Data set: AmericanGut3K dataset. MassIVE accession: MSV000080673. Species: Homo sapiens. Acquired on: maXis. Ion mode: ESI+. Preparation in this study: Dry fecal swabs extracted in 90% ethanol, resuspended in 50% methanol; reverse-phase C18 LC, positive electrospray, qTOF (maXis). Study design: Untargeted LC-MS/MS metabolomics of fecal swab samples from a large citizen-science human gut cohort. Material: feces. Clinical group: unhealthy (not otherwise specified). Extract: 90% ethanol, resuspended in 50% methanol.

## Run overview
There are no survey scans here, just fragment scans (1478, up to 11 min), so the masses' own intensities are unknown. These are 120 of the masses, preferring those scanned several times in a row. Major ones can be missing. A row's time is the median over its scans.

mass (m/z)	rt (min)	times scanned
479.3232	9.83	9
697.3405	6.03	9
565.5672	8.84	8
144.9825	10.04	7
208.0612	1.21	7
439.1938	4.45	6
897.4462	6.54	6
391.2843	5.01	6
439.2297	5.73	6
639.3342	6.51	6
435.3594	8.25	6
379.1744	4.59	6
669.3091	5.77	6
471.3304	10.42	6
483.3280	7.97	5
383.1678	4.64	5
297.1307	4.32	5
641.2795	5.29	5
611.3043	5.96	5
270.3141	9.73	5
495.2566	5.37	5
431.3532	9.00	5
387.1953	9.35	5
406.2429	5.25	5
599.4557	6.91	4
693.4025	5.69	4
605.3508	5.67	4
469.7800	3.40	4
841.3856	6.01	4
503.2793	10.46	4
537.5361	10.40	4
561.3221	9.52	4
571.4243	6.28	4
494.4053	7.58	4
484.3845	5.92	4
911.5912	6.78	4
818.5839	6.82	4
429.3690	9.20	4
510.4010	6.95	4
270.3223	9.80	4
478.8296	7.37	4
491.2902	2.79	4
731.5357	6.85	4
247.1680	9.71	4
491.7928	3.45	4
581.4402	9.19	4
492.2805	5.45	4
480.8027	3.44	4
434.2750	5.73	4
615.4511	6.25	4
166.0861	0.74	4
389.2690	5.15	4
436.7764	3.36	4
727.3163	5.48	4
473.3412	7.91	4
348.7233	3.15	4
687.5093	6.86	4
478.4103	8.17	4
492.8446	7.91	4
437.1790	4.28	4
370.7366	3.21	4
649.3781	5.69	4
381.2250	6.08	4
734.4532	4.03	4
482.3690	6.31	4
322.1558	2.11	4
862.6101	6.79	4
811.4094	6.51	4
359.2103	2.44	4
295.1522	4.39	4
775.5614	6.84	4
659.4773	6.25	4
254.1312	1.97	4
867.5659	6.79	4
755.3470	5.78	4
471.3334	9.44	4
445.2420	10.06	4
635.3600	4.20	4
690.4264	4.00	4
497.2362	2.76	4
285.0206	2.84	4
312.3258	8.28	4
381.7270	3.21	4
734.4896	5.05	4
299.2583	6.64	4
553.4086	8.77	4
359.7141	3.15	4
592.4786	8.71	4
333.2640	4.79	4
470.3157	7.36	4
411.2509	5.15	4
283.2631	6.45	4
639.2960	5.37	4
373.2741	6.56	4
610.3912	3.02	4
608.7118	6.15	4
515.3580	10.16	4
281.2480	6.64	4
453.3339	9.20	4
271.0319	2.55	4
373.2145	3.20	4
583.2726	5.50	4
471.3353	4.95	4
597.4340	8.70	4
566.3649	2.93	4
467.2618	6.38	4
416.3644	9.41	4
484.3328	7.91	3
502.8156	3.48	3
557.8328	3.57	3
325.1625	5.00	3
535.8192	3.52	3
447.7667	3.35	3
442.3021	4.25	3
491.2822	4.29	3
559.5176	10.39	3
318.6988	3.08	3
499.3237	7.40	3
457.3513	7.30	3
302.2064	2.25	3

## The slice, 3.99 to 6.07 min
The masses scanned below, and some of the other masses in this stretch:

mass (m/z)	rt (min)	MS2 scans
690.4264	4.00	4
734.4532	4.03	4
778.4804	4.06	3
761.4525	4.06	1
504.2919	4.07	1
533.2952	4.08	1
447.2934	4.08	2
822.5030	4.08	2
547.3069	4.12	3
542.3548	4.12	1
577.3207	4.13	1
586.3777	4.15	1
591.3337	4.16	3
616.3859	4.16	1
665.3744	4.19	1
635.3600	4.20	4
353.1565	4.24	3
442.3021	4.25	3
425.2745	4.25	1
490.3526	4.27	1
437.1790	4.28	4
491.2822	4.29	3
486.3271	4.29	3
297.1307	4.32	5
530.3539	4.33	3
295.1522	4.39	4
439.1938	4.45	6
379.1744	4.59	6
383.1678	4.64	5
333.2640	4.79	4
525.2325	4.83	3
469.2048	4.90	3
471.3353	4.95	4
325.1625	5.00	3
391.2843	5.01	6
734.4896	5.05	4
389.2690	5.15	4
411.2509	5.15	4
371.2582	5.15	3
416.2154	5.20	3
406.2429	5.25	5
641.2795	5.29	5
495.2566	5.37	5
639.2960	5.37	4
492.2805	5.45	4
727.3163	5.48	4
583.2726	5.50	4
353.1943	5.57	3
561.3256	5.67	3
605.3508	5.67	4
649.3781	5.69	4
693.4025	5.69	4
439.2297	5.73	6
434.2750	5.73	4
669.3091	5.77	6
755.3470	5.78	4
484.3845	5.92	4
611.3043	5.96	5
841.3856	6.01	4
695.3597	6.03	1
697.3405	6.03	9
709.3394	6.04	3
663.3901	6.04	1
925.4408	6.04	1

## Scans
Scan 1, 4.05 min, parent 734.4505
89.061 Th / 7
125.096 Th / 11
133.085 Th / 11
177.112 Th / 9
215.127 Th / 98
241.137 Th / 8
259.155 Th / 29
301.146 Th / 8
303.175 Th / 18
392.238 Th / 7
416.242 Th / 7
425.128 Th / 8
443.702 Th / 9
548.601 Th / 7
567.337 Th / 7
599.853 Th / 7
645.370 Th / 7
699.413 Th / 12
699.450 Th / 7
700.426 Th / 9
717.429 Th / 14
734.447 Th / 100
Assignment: Ion C33H68NO16+, likely [M+NH4]+ of C33H64O16; structure open. This scan alone may not settle the call.
Structure candidates for C33H64O16 [M+NH4]+, most likely first: O=C(O)CCCCCCCC(=O)OCCOCCOCCOCCOCCOCCOCCOCCOCCOCCOCCOCCO (in silico): 16%; other: 84%
Peak formulas, by exact mass: 125.096: C8H13O+; 133.085: C6H13O3+; 177.112: C8H17O4+; 215.127: C11H19O4+; 259.155: C13H23O5+; 303.175: C22H23O+; 392.238: C29H30N+; 645.370: C29H57O15+ (loss of C4H11NO); 699.413: C33H63O15+ (loss of H2O + NH3); 717.429: C33H65O16+ (loss of NH3); 734.447: precursor

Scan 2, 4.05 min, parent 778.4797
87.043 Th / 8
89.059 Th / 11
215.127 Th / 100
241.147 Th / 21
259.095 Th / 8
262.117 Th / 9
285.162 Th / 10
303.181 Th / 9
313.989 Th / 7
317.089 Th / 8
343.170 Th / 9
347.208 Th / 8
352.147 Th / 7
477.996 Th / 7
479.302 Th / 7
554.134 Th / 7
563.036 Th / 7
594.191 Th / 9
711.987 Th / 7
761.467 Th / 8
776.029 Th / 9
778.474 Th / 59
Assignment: Composition C35H72NO17+; not identified further. This scan alone may not settle the call.
Peak formulas, by exact mass: 89.059: C4H9O2+; 215.127: C11H19O4+; 241.147: C16H19NO+•; 259.095: C15H15O4+; 285.162: C22H21+; 303.181: C15H27O6+; 343.170: C24H23O2+; 778.474: precursor

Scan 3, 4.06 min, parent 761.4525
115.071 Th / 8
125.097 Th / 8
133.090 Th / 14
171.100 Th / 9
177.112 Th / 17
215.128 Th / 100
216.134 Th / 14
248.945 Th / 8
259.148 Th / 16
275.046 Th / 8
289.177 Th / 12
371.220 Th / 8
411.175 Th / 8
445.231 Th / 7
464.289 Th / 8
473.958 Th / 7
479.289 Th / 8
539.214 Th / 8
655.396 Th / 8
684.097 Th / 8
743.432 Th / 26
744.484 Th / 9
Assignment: Ion C35H69O17+, likely [M+H]+ of C35H68O17; structure open. This scan alone may not settle the call.
Structure candidates for C35H68O17 [M+H]+, most likely first: O=C(O)CCCCCCCC(=O)OCCOCCOCCOCCOCCOCCOCCOCCOCCOCCOCCOCCOCCO (in silico): 15%; other: 85%
Peak formulas, by exact mass: 177.112: C8H17O4+; 215.128: C11H19O4+; 259.148: C20H19+; 371.220: C23H31O4+; 539.214: C19H39O17+

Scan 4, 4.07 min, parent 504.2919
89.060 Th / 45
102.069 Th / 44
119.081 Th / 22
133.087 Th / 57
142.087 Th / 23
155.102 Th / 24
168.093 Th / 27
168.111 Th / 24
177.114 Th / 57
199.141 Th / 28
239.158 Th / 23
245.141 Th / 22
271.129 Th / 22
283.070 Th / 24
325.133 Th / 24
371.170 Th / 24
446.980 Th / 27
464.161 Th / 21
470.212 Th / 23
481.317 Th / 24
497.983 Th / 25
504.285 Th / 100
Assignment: Best ion formula, uncertain: C26H43NNaO7+.

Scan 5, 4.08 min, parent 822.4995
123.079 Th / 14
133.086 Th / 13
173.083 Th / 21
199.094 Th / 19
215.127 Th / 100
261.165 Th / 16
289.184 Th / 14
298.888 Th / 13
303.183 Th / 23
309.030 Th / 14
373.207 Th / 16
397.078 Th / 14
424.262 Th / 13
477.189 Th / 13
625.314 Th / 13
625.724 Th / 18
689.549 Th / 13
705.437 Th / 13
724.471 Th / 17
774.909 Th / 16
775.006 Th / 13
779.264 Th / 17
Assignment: Best ion formula, uncertain: C37H76NO18+. This scan alone may not settle the call.

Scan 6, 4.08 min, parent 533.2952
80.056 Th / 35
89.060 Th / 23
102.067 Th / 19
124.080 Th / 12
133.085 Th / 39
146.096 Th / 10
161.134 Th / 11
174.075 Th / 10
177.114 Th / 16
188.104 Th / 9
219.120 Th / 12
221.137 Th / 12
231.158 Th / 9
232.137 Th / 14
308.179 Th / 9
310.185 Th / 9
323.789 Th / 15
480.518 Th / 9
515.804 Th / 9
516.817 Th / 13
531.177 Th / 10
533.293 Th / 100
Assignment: Best ion formula, uncertain: C26H45O11+.

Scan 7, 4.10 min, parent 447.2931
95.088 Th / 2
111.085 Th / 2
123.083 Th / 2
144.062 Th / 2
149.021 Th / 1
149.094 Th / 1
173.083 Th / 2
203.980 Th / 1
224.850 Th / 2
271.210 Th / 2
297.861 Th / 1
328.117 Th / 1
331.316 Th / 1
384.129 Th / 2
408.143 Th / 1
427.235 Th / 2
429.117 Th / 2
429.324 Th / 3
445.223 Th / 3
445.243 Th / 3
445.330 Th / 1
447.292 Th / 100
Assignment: Best ion formula, uncertain: C21H44NaO8+. Another ion of the same compound would help confirm this.

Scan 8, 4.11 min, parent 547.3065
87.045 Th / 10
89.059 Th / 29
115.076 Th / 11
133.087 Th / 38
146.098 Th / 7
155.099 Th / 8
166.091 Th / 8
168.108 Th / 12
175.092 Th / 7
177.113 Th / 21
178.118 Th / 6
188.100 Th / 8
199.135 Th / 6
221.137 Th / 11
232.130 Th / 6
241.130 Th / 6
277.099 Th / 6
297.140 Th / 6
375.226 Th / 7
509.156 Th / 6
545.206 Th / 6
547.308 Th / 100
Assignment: Low-mass fragments fit 133.087 C6H13O3+, 89.059 C4H9O2+. Often a marker: 133.087 (polyethylene glycol unit), 89.059 (polyethylene glycol unit); isomers are possible. Formula: undetermined. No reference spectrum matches.

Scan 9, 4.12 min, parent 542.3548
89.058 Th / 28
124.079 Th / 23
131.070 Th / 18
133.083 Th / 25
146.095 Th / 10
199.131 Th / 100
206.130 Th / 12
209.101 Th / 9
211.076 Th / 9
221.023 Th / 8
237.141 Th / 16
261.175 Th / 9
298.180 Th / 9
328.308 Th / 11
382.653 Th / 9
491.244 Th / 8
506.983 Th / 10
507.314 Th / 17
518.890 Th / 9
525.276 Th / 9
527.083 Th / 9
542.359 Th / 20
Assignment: Best ion formula, uncertain: C25H52NO11+. This scan alone may not settle the call.

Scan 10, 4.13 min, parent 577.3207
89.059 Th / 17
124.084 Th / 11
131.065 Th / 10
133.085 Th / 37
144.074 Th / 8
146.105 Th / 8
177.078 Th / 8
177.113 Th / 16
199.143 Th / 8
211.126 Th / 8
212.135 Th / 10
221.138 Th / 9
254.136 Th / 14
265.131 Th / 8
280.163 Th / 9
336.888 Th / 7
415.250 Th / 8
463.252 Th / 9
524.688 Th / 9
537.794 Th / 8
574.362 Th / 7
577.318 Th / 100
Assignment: Best ion formula, uncertain: C28H49O12+. This scan alone may not settle the call.

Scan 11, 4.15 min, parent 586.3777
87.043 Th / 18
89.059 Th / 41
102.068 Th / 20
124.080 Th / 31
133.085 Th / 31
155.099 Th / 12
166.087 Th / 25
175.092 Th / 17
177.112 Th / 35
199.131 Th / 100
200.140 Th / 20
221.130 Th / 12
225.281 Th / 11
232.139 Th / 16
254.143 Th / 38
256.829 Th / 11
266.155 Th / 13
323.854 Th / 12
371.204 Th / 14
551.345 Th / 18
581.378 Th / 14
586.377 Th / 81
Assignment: Best ion formula, uncertain: C27H56NO12+. This scan alone may not settle the call.

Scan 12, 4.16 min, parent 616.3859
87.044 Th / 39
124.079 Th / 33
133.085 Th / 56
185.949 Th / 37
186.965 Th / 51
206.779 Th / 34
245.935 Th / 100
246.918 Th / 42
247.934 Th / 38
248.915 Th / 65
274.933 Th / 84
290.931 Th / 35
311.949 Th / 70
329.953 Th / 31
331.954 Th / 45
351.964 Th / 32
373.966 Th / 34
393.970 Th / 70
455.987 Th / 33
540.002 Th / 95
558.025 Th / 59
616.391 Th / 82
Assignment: Best ion formula, uncertain: C28H58NO13+. This scan alone may not settle the call. Some main peaks are unassigned, so the spectrum may be mixed.

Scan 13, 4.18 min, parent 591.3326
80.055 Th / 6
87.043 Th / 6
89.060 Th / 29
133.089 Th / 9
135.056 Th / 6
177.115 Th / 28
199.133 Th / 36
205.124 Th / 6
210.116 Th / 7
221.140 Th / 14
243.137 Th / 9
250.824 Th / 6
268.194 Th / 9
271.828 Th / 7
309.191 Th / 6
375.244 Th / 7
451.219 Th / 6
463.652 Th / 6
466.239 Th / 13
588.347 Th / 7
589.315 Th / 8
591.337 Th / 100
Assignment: Low-mass fragments fit 89.060 C4H9O2+, 87.043 C4H7O2+. Often a marker: 89.060 (polyethylene glycol unit); isomers are possible. Formula: undetermined. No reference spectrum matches.

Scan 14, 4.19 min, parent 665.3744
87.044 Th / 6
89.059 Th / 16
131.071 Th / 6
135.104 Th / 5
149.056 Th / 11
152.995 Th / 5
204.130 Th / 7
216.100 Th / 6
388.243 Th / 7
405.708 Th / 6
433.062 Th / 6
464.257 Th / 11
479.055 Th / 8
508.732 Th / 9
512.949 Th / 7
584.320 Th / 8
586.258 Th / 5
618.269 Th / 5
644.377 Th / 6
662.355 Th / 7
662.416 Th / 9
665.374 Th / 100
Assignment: Best ion formula, uncertain: C32H57O14+. This scan alone may not settle the call.

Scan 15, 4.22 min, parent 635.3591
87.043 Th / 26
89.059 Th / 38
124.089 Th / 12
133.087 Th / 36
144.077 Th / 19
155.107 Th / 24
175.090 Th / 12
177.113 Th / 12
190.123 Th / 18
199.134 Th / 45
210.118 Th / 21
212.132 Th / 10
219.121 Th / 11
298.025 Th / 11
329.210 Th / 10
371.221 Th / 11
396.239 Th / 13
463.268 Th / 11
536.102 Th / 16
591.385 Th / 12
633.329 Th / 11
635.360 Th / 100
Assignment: Best ion formula, uncertain: C29H56NaO13+. Another ion of the same compound would help confirm this.

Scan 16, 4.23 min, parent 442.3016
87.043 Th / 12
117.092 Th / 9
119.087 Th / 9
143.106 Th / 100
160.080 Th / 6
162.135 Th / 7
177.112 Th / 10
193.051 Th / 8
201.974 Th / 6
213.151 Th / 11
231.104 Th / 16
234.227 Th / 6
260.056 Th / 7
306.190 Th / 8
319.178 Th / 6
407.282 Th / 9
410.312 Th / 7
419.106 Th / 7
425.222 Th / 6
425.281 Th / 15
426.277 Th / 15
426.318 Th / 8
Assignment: Likely CCCCCC(=O)OCCOCCOCCOCCOCCOCCOCCO (C20H40O9, [M+NH4]+). Class: Fatty Acyls. This scan alone may not settle the call.
Structure candidates for C20H40O9 [M+NH4]+, most likely first: CCCCCC(=O)OCCOCCOCCOCCOCCOCCOCCO: 70%; other: 30%
Peak formulas, by exact mass: 117.092: C6H13O2+ from *OC(=O)CCCCC; 143.106: C8H15O2+ from *CCOC(=O)CCCCC; 177.112: C8H17O4+ from *CCOCCOCCOCCO; 213.151: C15H19N+•

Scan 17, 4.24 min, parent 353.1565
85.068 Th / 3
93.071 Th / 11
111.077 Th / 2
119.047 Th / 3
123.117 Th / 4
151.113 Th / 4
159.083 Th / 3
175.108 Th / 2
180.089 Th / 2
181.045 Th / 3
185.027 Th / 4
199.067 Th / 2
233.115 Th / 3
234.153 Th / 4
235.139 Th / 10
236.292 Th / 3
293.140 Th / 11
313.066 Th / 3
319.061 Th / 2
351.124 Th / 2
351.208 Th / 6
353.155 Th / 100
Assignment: Best ion formula, uncertain: C16H26NaO7+. This scan alone may not settle the call.

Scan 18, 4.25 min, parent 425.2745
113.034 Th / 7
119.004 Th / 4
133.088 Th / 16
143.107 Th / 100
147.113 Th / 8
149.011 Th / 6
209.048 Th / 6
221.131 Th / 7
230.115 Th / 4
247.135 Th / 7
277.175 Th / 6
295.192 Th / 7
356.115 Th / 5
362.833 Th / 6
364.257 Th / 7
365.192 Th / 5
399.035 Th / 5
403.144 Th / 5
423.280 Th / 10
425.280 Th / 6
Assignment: Comes out with scan 16, and together they fit one molecule, C20H40O9, as [M+NH4]+ there and [M+H]+ here. That would make the ion C20H41O9+.
Peak formulas, by exact mass: 143.107: C8H15O2+; 221.131: C17H17+

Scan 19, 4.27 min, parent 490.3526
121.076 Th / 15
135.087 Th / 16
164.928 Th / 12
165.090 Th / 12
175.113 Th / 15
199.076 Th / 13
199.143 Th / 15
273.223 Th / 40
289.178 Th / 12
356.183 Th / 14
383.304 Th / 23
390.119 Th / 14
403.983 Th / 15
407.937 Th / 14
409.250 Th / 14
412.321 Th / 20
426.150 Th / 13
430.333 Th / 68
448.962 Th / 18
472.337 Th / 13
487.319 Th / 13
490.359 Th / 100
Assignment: Low-mass fragments fit 121.076 C7H9N2+. Formula: undetermined. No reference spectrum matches.

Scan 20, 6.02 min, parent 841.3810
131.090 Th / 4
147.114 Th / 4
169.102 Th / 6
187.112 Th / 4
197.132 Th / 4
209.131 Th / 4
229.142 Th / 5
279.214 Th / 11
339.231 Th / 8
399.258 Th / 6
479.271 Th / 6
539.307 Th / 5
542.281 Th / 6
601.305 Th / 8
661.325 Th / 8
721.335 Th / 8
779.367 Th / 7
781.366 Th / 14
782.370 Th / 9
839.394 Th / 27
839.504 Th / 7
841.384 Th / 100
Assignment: Best ion formula, uncertain: C41H54N8NaO10+. This scan alone may not settle the call.
Peak formulas, by exact mass: 169.102: C13H13+; 187.112: C13H15O+; 197.132: C15H17+; 209.131: C16H17+; 841.384: precursor

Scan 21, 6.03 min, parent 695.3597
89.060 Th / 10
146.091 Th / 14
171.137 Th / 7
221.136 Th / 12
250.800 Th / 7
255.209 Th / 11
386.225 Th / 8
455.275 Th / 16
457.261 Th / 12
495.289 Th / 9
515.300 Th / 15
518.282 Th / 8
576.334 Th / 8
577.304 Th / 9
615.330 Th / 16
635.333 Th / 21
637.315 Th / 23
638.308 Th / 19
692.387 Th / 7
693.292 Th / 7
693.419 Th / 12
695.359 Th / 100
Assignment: Best ion formula, uncertain: C36H55O13+. This scan alone may not settle the call.

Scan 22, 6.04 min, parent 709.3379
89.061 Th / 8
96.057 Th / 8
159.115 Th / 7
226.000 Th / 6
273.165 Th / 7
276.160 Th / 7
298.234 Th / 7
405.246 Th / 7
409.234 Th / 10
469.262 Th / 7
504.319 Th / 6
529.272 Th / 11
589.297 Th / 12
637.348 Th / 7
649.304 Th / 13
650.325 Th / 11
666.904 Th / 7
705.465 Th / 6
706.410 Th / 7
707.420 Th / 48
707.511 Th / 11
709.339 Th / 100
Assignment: Best ion formula, uncertain: C34H54NaO14+. This scan alone may not settle the call.

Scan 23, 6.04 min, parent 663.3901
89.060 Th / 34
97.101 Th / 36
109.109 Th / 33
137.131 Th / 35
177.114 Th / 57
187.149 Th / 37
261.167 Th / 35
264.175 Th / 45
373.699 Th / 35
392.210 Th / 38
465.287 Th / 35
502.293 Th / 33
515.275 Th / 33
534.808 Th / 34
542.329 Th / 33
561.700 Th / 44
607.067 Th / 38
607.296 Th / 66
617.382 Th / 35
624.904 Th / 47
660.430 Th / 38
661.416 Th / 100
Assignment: Best ion formula, uncertain: C33H59O13+. This scan alone may not settle the call.

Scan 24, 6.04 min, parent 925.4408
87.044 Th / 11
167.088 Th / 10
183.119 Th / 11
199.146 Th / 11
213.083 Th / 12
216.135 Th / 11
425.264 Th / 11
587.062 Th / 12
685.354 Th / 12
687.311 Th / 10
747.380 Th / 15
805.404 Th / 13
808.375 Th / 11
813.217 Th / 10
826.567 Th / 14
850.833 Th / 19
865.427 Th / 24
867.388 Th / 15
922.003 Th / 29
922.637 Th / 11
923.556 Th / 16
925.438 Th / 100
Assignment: Best ion formula, uncertain: C44H70NaO19+.

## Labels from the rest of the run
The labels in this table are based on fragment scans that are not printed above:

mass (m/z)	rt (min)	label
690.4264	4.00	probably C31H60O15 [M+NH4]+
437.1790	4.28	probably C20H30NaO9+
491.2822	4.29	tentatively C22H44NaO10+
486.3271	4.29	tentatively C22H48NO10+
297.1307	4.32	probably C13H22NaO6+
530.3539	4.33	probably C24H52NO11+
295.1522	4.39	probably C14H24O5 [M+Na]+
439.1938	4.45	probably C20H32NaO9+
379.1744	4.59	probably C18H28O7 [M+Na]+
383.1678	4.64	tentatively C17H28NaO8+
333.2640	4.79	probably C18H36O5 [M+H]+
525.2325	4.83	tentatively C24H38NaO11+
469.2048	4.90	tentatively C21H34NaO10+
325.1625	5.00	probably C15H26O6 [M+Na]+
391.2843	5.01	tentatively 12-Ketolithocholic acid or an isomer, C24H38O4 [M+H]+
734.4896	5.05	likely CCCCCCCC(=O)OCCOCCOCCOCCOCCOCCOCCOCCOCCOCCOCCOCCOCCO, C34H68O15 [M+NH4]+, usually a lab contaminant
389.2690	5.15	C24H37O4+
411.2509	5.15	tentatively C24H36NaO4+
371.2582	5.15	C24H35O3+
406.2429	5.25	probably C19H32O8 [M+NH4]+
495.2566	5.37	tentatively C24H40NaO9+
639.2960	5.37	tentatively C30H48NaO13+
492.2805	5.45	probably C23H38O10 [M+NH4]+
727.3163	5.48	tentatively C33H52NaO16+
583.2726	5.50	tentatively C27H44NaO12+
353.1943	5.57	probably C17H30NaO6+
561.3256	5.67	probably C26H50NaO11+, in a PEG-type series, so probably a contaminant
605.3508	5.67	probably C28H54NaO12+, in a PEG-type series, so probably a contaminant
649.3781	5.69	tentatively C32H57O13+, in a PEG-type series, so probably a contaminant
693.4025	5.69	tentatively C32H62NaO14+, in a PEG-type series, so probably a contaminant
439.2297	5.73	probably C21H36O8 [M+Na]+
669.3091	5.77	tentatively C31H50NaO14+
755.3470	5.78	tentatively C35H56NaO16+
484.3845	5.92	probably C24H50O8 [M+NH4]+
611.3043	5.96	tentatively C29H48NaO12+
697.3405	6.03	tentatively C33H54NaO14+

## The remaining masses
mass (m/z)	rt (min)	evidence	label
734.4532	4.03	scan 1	probably C33H64O16 [M+NH4]+
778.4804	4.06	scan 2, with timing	probably [M+NH4]+ of the molecule that gives 761.4525 (C35H68O17), in a PEG-type series, so probably a contaminant
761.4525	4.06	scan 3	probably C35H68O17 [M+H]+, in a PEG-type series, so probably a contaminant
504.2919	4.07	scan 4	tentatively C26H43NNaO7+
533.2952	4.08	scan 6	tentatively C26H45O11+
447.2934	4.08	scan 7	tentatively C21H44NaO8+
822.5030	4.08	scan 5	tentatively C37H76NO18+
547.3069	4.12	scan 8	unknown
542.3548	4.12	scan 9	tentatively C25H52NO11+
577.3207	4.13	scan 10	tentatively C28H49O12+
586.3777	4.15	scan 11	tentatively C27H56NO12+
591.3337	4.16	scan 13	unknown
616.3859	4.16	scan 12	tentatively C28H58NO13+ (the spectrum may be mixed)
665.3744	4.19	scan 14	tentatively C32H57O14+
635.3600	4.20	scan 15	tentatively C29H56NaO13+
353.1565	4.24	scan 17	tentatively C16H26NaO7+
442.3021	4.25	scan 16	likely CCCCCC(=O)OCCOCCOCCOCCOCCOCCOCCO, C20H40O9 [M+NH4]+, usually a lab contaminant
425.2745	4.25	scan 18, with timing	probably [M+H]+ of the molecule that gives 442.3021 (likely CCCCCC(=O)OCCOCCOCCOCCOCCOCCOCCO), usually a lab contaminant
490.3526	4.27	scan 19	unknown
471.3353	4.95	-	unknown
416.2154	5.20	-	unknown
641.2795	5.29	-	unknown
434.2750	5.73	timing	probably [M+NH4]+ of the molecule that gives 439.2297 (C21H36O8)
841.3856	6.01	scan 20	tentatively C41H54N8NaO10+
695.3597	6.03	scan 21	tentatively C36H55O13+
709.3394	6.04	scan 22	tentatively C34H54NaO14+
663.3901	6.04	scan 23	tentatively C33H59O13+
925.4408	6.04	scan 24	tentatively C44H70NaO19+

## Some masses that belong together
- At 4.06 min, 2 masses probably come from one molecule, C35H68O17, in a PEG-type series, so probably a contaminant: 761.4525 [M+H]+ and 778.4804 [M+NH4]+.
- At 4.25 min, 2 masses probably come from one molecule, likely CCCCCC(=O)OCCOCCOCCOCCOCCOCCOCCO (C20H40O9), usually a lab contaminant: 442.3021 [M+NH4]+ and 425.2745 [M+H]+.
- At 5.73 min, 2 masses probably come from one molecule, C21H36O8: 439.2297 [M+Na]+ and 434.2750 [M+NH4]+.